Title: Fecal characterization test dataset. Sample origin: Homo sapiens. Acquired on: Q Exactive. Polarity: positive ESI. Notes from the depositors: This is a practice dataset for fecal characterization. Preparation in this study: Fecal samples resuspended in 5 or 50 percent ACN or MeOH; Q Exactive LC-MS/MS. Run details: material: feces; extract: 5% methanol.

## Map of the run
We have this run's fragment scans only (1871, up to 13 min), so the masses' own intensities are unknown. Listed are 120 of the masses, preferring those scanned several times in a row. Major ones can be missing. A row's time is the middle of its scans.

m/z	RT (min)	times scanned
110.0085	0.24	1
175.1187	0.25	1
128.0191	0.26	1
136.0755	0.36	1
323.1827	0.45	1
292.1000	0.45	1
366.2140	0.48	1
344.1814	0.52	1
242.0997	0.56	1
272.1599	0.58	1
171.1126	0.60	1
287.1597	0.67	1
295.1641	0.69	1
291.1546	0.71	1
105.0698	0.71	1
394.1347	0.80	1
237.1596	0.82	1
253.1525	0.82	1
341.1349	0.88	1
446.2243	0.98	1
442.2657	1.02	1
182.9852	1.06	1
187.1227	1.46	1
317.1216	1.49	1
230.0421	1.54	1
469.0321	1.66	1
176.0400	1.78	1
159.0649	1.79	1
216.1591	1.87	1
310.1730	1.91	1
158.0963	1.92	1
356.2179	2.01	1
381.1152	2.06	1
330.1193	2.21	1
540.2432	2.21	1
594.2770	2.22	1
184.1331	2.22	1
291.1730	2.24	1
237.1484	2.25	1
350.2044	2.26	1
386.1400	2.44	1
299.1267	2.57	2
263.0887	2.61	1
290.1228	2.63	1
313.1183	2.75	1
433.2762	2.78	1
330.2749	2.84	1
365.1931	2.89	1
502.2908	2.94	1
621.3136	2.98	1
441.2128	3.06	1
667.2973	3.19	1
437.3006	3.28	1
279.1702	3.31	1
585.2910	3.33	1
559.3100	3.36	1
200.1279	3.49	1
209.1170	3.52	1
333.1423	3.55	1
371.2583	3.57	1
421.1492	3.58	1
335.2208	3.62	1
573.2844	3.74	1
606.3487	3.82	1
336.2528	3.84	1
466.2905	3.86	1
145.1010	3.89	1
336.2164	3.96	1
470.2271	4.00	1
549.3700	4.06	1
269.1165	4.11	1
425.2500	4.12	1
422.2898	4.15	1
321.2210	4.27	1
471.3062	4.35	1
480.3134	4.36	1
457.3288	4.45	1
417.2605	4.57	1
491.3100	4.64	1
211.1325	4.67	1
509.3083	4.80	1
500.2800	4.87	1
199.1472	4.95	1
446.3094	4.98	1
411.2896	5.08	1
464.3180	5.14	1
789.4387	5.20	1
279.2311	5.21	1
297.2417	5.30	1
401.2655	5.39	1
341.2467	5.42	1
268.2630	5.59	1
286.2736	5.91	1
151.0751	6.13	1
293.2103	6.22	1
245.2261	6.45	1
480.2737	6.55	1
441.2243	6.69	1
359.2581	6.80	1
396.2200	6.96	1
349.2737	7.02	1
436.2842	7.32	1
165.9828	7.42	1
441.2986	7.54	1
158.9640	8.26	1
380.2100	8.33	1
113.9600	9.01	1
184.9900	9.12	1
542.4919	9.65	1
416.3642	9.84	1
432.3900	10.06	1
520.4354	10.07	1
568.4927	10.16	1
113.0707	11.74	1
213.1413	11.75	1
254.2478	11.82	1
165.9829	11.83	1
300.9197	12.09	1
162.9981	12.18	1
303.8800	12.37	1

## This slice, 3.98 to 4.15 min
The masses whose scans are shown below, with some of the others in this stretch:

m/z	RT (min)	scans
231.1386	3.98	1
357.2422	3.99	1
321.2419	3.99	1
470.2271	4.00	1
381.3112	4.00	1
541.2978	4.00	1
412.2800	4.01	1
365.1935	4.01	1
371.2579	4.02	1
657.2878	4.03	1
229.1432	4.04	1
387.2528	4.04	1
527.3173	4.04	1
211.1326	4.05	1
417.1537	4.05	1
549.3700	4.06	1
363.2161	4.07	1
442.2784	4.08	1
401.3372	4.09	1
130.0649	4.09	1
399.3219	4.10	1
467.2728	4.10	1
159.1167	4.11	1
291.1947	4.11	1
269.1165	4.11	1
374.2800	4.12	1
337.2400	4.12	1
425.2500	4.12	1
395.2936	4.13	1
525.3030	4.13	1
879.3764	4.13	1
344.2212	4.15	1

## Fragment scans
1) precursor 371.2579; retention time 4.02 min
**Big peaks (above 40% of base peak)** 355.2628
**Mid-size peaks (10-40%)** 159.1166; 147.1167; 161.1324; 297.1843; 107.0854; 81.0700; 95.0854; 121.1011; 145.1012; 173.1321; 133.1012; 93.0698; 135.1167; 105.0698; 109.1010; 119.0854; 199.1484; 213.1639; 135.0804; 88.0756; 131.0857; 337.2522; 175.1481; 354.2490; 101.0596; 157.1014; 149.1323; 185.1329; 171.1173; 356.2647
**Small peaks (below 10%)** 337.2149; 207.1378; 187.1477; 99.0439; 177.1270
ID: Composition C24H35O3+; not identified further. Likely class: Steroids and steroid derivatives.
Peak formulas, by exact mass:
  m/z 81.0700 C6H9+
  m/z 93.0698 C7H9+
  m/z 95.0854 C7H11+
  m/z 99.0439 C5H7O2+
  m/z 101.0596 C5H9O2+
  m/z 105.0698 C8H9+
  m/z 107.0854 C8H11+
  m/z 109.1010 C8H13+
  m/z 119.0854 C9H11+
  m/z 121.1011 C9H13+
  m/z 131.0857 C10H11+
  m/z 133.1012 C10H13+
  m/z 135.0804 C9H11O+
  m/z 135.1167 C10H15+
  m/z 145.1012 C11H13+
  m/z 147.1167 C11H15+
  m/z 149.1323 C11H17+
  m/z 157.1014 C12H13+
  m/z 159.1166 C12H15+
  m/z 161.1324 C12H17+
  m/z 171.1173 C13H15+
  m/z 173.1321 C13H17+
  m/z 175.1481 C13H19+
  m/z 177.1270 C12H17O+
  m/z 185.1329 C14H17+
  m/z 187.1477 C14H19+
  m/z 199.1484 C15H19+
  m/z 207.1378 C13H19O2+
  m/z 213.1639 C16H21+
  m/z 297.1843 C20H25O2+ (loss of C4H10O)
  m/z 337.2149 C23H29O2+
Possible structures for C24H38O5 [M+H-2H2O]+ (probability):
  0.10 CC(CCC(=O)O)C1CCC2C3C(O)C(=O)C4CC(O)CCC4(C)C3CCC12C
  0.90 other

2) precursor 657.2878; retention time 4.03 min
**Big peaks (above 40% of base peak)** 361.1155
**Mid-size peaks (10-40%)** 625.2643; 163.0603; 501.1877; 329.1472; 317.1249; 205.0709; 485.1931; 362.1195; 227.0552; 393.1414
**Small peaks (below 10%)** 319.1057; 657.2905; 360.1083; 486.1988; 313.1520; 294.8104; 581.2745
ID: C34H42N4NaO8+; most likely C34H42N4O8 as [M+Na]+. No structure assigned. Likely class: Tetrapyrroles and derivatives.
Peak formulas, by exact mass:
  m/z 163.0603 C6H11O5+
  m/z 205.0709 C8H13O6+
  m/z 227.0552 C10H11O6+
  m/z 313.1520 C16H22N2NaO3+
  m/z 319.1057 C17H16N2NaO3+
  m/z 329.1472 C16H22N2NaO4+
  m/z 360.1083 C18H18NO7+
  m/z 501.1877 C28H30NaO7+
  m/z 625.2643 C33H38N4NaO7+ (loss of CH4O)
  m/z 657.2905 C34H42N4NaO8+ precursor

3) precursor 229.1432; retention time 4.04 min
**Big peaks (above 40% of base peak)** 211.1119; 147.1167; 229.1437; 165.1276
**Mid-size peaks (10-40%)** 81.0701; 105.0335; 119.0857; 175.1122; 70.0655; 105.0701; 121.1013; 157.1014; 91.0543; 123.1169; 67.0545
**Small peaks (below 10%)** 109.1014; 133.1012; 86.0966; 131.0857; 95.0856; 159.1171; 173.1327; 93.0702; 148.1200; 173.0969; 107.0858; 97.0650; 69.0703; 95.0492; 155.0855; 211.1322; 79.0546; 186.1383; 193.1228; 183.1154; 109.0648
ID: Losses from the precursor: 3 H2O to 175.1122, CH2O2 + H2O to 165.1276. Small ions: 165.1276 C11H17O+, 123.1169 C9H15+, 121.1013 C9H13+, 109.1014 C8H13+, 107.0858 C8H11+, 97.0650 C6H9O+, 95.0856 C7H11+, 95.0492 C6H7O+, 93.0702 C7H9+, 86.0966 C5H12N+, 81.0701 C6H9+, 70.0655 C4H8N+, 69.0703 C5H9+, 67.0545 C5H7+.

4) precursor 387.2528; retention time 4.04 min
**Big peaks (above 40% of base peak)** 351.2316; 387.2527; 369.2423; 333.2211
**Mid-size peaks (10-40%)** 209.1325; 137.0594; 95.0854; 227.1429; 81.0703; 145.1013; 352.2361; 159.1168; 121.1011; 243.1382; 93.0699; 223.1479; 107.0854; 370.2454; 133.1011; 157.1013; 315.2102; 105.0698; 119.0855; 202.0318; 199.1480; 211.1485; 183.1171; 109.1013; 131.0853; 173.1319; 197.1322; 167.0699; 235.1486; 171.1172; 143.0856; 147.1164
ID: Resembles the [M+H]+ spectrum of a known compound (CC(CCC(=O)O)C1CCC2C3C(=O)CC4CC(=O)CCC4(C)C3CCC12C, m/z 389.2686); the precursor differs by -H2. So [M+H]+ of C24H34O4. The scaffold is a hypothesis.
Peak formulas, by exact mass:
  m/z 81.0703 C6H9+
  m/z 93.0699 C7H9+
  m/z 95.0854 C7H11+
  m/z 105.0698 C8H9+
  m/z 107.0854 C8H11+
  m/z 109.1013 C8H13+
  m/z 119.0855 C9H11+
  m/z 121.1011 C9H13+
  m/z 131.0853 C10H11+
  m/z 133.1011 C10H13+
  m/z 143.0856 C11H11+
  m/z 145.1013 C11H13+
  m/z 147.1164 C11H15+
  m/z 157.1013 C12H13+
  m/z 159.1168 C12H15+
  m/z 171.1172 C13H15+
  m/z 173.1319 C13H17+
  m/z 183.1171 C14H15+
  m/z 197.1322 C15H17+
  m/z 199.1480 C15H19+
  m/z 209.1325 C16H17+
  m/z 211.1485 C16H19+
  m/z 223.1479 C17H19+
  m/z 227.1429 C16H19O+
  m/z 315.2102 C24H27+
  m/z 333.2211 C24H29O+ (loss of 3 H2O)
  m/z 351.2316 C24H31O2+ (loss of 2 H2O)
  m/z 369.2423 C24H33O3+ (loss of H2O)
  m/z 387.2527 C24H35O4+ precursor

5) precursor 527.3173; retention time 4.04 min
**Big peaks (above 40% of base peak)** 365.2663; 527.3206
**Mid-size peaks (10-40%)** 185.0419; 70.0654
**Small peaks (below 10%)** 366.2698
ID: Losses from the precursor: C6H10O5 to 365.2663. Small ions: 70.0654 C4H8N+.

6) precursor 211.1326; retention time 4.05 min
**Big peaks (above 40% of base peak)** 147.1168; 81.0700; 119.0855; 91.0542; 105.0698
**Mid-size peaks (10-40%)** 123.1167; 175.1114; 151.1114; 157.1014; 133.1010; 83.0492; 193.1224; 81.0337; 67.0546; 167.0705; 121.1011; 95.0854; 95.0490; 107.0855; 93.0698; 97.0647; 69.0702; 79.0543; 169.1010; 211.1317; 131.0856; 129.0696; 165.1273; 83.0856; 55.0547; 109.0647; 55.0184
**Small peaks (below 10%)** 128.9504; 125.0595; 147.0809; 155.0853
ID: Tentatively the lipid FA 12:2;O2 (C12H20O4, [M+H-H2O]+).
Peak formulas, by exact mass:
  m/z 55.0184 C3H3O+
  m/z 55.0547 C4H7+
  m/z 67.0546 C5H7+
  m/z 69.0702 C5H9+
  m/z 79.0543 C6H7+
  m/z 81.0337 C5H5O+
  m/z 81.0700 C6H9+
  m/z 83.0492 C5H7O+
  m/z 83.0856 C6H11+
  m/z 91.0542 C7H7+
  m/z 93.0698 C7H9+
  m/z 95.0490 C6H7O+
  m/z 95.0854 C7H11+
  m/z 97.0647 C6H9O+
  m/z 105.0698 C8H9+
  m/z 107.0855 C8H11+
  m/z 109.0647 C7H9O+
  m/z 119.0855 C9H11+ (loss of C3H8O3)
  m/z 121.1011 C9H13+ (loss of C3H6O3)
  m/z 123.1167 C9H15+ (loss of C3H4O3)
  m/z 125.0595 C7H9O2+ (loss of C5H10O)
  m/z 129.0696 C10H9+
  m/z 131.0856 C10H11+
  m/z 133.1010 C10H13+ (loss of C2H6O3)
  m/z 147.0809 C10H11O+
  m/z 147.1168 C11H15+ (loss of CH2O2 + H2O)
  m/z 151.1114 C10H15O+ (loss of C2H4O2)
  m/z 157.1014 C12H13+ (loss of 3 H2O)
  m/z 165.1273 C11H17O+ (loss of CH2O2)
  m/z 167.0705 C9H11O3+ (loss of C3H8)
  m/z 175.1114 C12H15O+ (loss of 2 H2O)
  m/z 193.1224 C12H17O2+ (loss of H2O)
  m/z 211.1317 C12H19O3+ precursor

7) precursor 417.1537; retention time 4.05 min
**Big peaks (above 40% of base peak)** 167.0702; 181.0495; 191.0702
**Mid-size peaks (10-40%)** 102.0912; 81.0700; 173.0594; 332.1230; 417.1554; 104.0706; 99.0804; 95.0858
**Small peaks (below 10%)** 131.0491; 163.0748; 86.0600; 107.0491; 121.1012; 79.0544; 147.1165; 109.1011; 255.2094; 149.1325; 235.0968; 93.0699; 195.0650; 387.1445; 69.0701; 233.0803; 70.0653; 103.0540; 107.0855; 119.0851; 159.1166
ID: Tentative composition C22H25O8+.
Peak formulas, by exact mass:
  m/z 69.0701 C5H9+
  m/z 79.0544 C6H7+
  m/z 81.0700 C6H9+
  m/z 93.0699 C7H9+
  m/z 95.0858 C7H11+
  m/z 99.0804 C6H11O+
  m/z 103.0540 C8H7+
  m/z 107.0491 C7H7O+
  m/z 107.0855 C8H11+
  m/z 109.1011 C8H13+
  m/z 119.0851 C9H11+
  m/z 121.1012 C9H13+
  m/z 131.0491 C9H7O+
  m/z 147.1165 C11H15+
  m/z 149.1325 C11H17+
  m/z 159.1166 C12H15+
  m/z 163.0748 C10H11O2+
  m/z 167.0702 C9H11O3+
  m/z 173.0594 C11H9O2+
  m/z 181.0495 C9H9O4+
  m/z 191.0702 C11H11O3+
  m/z 195.0650 C10H11O4+
  m/z 233.0803 C13H13O4+
  m/z 235.0968 C13H15O4+
  m/z 387.1445 C21H23O7+ (loss of CH2O)
  m/z 417.1554 C22H25O8+ precursor

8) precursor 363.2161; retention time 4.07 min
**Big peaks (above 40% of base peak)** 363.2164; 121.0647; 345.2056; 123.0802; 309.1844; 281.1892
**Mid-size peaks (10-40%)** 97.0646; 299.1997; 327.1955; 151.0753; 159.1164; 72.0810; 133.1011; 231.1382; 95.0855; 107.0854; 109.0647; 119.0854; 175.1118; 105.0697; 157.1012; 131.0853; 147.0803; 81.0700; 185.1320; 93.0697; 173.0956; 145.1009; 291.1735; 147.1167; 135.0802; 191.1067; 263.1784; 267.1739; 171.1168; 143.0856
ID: C21H31O5+; most likely C21H30O5 as [M+H]+. No structure assigned. Likely class: Steroids and steroid derivatives.
Peak formulas, by exact mass:
  m/z 81.0700 C6H9+
  m/z 93.0697 C7H9+
  m/z 95.0855 C7H11+
  m/z 97.0646 C6H9O+
  m/z 105.0697 C8H9+
  m/z 107.0854 C8H11+
  m/z 109.0647 C7H9O+
  m/z 119.0854 C9H11+
  m/z 121.0647 C8H9O+
  m/z 123.0802 C8H11O+
  m/z 131.0853 C10H11+
  m/z 133.1011 C10H13+
  m/z 135.0802 C9H11O+
  m/z 143.0856 C11H11+
  m/z 145.1009 C11H13+
  m/z 147.0803 C10H11O+
  m/z 147.1167 C11H15+
  m/z 151.0753 C9H11O2+
  m/z 157.1012 C12H13+
  m/z 159.1164 C12H15+
  m/z 171.1168 C13H15+
  m/z 173.0956 C12H13O+
  m/z 175.1118 C12H15O+
  m/z 185.1320 C14H17+
  m/z 191.1067 C12H15O2+
  m/z 231.1382 C15H19O2+
  m/z 263.1784 C20H23+
  m/z 267.1739 C19H23O+
  m/z 281.1892 C20H25O+
  m/z 291.1735 C21H23O+
  m/z 299.1997 C20H27O2+ (loss of CH2O2 + H2O)
  m/z 309.1844 C21H25O2+ (loss of 3 H2O)
  m/z 327.1955 C21H27O3+ (loss of 2 H2O)
  m/z 345.2056 C21H29O4+ (loss of H2O)
  m/z 363.2164 C21H31O5+ precursor
Possible structures for C21H30O5 [M+H]+ (probability):
  0.13 Hydrocortisone, CC12CCC(=O)C=C1CCC1C2C(O)CC2(C)C1CCC2(O)C(=O)CO
  0.07 6-Hydroxycorticosterone, CC12CCC(=O)C=C1C(O)CC1C2C(O)CC2(C)C(C(=O)CO)CCC12
  0.06 CC12CCC(=O)C=C1CCC1C2C(O)CC2(C=O)C(C(O)CO)CCC12
  0.05 CC12CCC(=O)C=C1CCC1C2C(O)CC2(C)C(C(=O)C(O)O)CCC12
  0.69 other

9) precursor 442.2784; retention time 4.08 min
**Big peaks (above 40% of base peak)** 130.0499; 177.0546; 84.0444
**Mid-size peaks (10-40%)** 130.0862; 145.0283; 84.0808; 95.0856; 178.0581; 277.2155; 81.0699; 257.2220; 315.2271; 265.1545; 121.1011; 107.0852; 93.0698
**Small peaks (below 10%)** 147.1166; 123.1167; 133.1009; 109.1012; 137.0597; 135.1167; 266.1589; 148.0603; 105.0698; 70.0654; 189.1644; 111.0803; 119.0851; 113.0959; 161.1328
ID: Tentative composition C23H40NO7+.
Peak formulas, by exact mass:
  m/z 70.0654 C4H8N+
  m/z 81.0699 C6H9+
  m/z 84.0444 C4H6NO+
  m/z 84.0808 C5H10N+
  m/z 93.0698 C7H9+
  m/z 95.0856 C7H11+
  m/z 105.0698 C8H9+
  m/z 107.0852 C8H11+
  m/z 109.1012 C8H13+
  m/z 111.0803 C7H11O+
  m/z 113.0959 C7H13O+
  m/z 119.0851 C9H11+
  m/z 121.1011 C9H13+
  m/z 123.1167 C9H15+
  m/z 130.0499 C5H8NO3+
  m/z 130.0862 C6H12NO2+
  m/z 133.1009 C10H13+
  m/z 135.1167 C10H15+
  m/z 137.0597 C8H9O2+
  m/z 145.0283 C9H5O2+
  m/z 147.1166 C11H15+
  m/z 148.0603 C5H10NO4+
  m/z 161.1328 C12H17+
  m/z 177.0546 C10H9O3+
  m/z 189.1644 C14H21+
  m/z 277.2155 C18H29O2+

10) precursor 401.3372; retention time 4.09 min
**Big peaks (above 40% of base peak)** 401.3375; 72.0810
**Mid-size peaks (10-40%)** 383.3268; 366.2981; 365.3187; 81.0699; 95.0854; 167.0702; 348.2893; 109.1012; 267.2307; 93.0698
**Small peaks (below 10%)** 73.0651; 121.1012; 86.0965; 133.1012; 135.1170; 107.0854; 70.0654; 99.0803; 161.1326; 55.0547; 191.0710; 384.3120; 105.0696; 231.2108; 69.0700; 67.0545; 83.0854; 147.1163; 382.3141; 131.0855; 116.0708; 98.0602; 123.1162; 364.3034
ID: C22H45N2O4+; most likely C22H44N2O4 as [M+H]+. No structure assigned.
Peak formulas, by exact mass:
  m/z 55.0547 C4H7+
  m/z 67.0545 C5H7+
  m/z 69.0700 C5H9+
  m/z 70.0654 C4H8N+
  m/z 72.0810 C4H10N+
  m/z 73.0651 C4H9O+
  m/z 81.0699 C6H9+
  m/z 83.0854 C6H11+
  m/z 86.0965 C5H12N+
  m/z 93.0698 C7H9+
  m/z 95.0854 C7H11+
  m/z 98.0602 C5H8NO+
  m/z 99.0803 C6H11O+
  m/z 105.0696 C8H9+
  m/z 107.0854 C8H11+
  m/z 109.1012 C8H13+
  m/z 116.0708 C5H10NO2+
  m/z 121.1012 C9H13+
  m/z 123.1162 C9H15+
  m/z 131.0855 C10H11+
  m/z 133.1012 C10H13+
  m/z 135.1170 C10H15+
  m/z 147.1163 C11H15+
  m/z 161.1326 C12H17+
  m/z 167.0702 C9H11O3+
  m/z 267.2307 C17H31O2+
  m/z 348.2893 C22H38NO2+ (loss of 2 H2O + NH3)
  m/z 383.3268 C22H43N2O3+ (loss of H2O)
  m/z 384.3120 C22H42NO4+ (loss of NH3)
  m/z 401.3375 C22H45N2O4+ precursor

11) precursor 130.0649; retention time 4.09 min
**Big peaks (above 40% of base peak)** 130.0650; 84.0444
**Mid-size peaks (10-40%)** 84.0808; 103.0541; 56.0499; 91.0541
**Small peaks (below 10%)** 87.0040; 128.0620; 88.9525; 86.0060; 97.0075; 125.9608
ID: Tentative composition C9H8N+.

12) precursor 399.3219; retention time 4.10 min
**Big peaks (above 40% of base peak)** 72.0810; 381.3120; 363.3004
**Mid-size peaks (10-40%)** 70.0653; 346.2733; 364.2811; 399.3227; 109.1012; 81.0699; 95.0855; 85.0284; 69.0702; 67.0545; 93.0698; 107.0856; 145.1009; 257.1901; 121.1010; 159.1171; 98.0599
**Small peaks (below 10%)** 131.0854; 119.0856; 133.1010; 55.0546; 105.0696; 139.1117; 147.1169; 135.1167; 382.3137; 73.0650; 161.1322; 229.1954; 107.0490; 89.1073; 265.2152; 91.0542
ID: C22H43N2O4+; most likely C22H42N2O4 as [M+H]+. No structure assigned.
Peak formulas, by exact mass:
  m/z 55.0546 C4H7+
  m/z 67.0545 C5H7+
  m/z 69.0702 C5H9+
  m/z 70.0653 C4H8N+
  m/z 72.0810 C4H10N+
  m/z 73.0650 C4H9O+
  m/z 81.0699 C6H9+
  m/z 85.0284 C4H5O2+
  m/z 89.1073 C4H13N2+
  m/z 91.0542 C7H7+
  m/z 93.0698 C7H9+
  m/z 95.0855 C7H11+
  m/z 98.0599 C5H8NO+
  m/z 105.0696 C8H9+
  m/z 107.0490 C7H7O+
  m/z 107.0856 C8H11+
  m/z 109.1012 C8H13+
  m/z 119.0856 C9H11+
  m/z 121.1010 C9H13+
  m/z 131.0854 C10H11+
  m/z 133.1010 C10H13+
  m/z 135.1167 C10H15+
  m/z 139.1117 C9H15O+
  m/z 145.1009 C11H13+
  m/z 147.1169 C11H15+
  m/z 159.1171 C12H15+
  m/z 161.1322 C12H17+
  m/z 265.2152 C17H29O2+
  m/z 346.2733 C22H36NO2+ (loss of 2 H2O + NH3)
  m/z 363.3004 C22H39N2O2+ (loss of 2 H2O)
  m/z 381.3120 C22H41N2O3+ (loss of H2O)
  m/z 399.3227 C22H43N2O4+ precursor

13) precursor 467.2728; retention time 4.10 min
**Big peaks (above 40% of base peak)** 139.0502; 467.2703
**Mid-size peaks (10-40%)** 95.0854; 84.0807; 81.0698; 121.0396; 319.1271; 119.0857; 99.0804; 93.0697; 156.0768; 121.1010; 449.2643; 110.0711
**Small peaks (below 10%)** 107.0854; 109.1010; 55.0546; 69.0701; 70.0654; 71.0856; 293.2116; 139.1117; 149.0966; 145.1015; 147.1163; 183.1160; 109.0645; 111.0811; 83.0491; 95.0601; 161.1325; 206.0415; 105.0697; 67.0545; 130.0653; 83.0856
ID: Small ions: 161.1325 C12H17+, 156.0768 C6H10N3O2+, 149.0966 C10H13O+, 147.1163 C11H15+, 145.1015 C11H13+, 139.1117 C9H15O+, 139.0502 C6H7N2O2+, 130.0653 C9H8N+, 121.1010 C9H13+, 119.0857 C9H11+, 110.0711 C5H8N3+, 109.1010 C8H13+, 109.0645 C7H9O+, 107.0854 C8H11+, 105.0697 C8H9+, 99.0804 C6H11O+, 95.0854 C7H11+, 95.0601 C5H7N2+, 93.0697 C7H9+, 84.0807 C5H10N+, 83.0856 C6H11+, 83.0491 C5H7O+, 81.0698 C6H9+, 71.0856 C5H11+, 70.0654 C4H8N+, 69.0701 C5H9+, 67.0545 C5H7+, 55.0546 C4H7+.

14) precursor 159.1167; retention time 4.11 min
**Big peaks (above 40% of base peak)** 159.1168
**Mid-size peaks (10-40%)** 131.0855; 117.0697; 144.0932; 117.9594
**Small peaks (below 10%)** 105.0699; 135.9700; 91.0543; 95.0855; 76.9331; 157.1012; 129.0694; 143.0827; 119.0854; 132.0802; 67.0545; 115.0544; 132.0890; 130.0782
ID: Composition C12H15+; not identified further.
Peak formulas, by exact mass:
  m/z 67.0545 C5H7+ (loss of C7H8)
  m/z 91.0543 C7H7+ (loss of C5H8)
  m/z 95.0855 C7H11+ (loss of C5H4)
  m/z 105.0699 C8H9+ (loss of C4H6)
  m/z 115.0544 C9H7+ (loss of C3H8)
  m/z 117.0697 C9H9+ (loss of C3H6)
  m/z 119.0854 C9H11+ (loss of C3H4)
  m/z 129.0694 C10H9+ (loss of C2H6)
  m/z 131.0855 C10H11+ (loss of C2H4)
  m/z 144.0932 C11H12+•
  m/z 159.1168 C12H15+ precursor

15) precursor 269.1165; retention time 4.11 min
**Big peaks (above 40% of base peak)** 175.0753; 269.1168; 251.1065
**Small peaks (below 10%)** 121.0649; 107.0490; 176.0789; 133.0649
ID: Composition C17H17O3+; not identified further.
Peak formulas, by exact mass:
  m/z 107.0490 C7H7O+
  m/z 121.0649 C8H9O+
  m/z 133.0649 C9H9O+
  m/z 175.0753 C11H11O2+ (loss of C6H6O)
  m/z 251.1065 C17H15O2+ (loss of H2O)
  m/z 269.1168 C17H17O3+ precursor

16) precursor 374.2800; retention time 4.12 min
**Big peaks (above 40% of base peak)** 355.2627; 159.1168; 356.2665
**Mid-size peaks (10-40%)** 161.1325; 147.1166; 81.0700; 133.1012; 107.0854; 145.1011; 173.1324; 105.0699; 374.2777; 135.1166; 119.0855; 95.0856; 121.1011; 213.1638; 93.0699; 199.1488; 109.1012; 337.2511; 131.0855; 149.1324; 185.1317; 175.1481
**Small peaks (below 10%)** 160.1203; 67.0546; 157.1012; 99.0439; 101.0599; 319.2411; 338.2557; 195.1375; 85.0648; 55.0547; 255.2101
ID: Small ions: 173.1324 C13H17+, 161.1325 C12H17+, 159.1168 C12H15+, 157.1012 C12H13+, 149.1324 C11H17+, 147.1166 C11H15+, 145.1011 C11H13+, 135.1166 C10H15+, 133.1012 C10H13+, 131.0855 C10H11+, 121.1011 C9H13+, 119.0855 C9H11+, 109.1012 C8H13+, 107.0854 C8H11+, 105.0699 C8H9+, 101.0599 C5H9O2+, 99.0439 C5H7O2+, 95.0856 C7H11+, 93.0699 C7H9+, 85.0648 C5H9O+, 81.0700 C6H9+, 67.0546 C5H7+, 55.0547 C4H7+.

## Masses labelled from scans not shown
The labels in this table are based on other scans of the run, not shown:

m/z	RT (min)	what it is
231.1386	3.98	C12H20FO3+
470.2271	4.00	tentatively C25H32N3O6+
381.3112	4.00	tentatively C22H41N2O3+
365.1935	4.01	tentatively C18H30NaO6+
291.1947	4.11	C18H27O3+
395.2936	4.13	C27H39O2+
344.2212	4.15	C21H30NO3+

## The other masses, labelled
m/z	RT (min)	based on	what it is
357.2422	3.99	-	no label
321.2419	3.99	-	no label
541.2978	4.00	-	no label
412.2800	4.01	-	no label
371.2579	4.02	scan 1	C24H35O3+
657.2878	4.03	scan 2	probably C34H42N4O8 [M+Na]+
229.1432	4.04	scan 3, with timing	probably [M+H]+ of the molecule that gives 211.1326 (tentatively FA 12:2;O2)
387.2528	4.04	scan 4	probably C24H34O4 [M+H]+
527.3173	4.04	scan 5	no label
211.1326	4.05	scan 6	tentatively FA 12:2;O2, C12H20O4 [M+H-H2O]+
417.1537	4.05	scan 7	tentatively C22H25O8+
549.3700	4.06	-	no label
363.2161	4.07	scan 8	probably C21H30O5 [M+H]+
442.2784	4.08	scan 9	tentatively C23H40NO7+
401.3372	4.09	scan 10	probably C22H44N2O4 [M+H]+
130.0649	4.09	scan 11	tentatively C9H8N+
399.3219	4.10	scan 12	probably C22H42N2O4 [M+H]+
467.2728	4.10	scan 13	no label
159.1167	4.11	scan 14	C12H15+
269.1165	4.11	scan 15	C17H17O3+
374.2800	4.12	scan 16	no label
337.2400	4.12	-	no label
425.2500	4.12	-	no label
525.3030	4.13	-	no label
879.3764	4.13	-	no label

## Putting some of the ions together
- At 4.05 min, 2 masses probably come from one molecule, tentatively FA 12:2;O2 (C12H20O4): 211.1326 [M+H-H2O]+ and 229.1432 [M+H]+.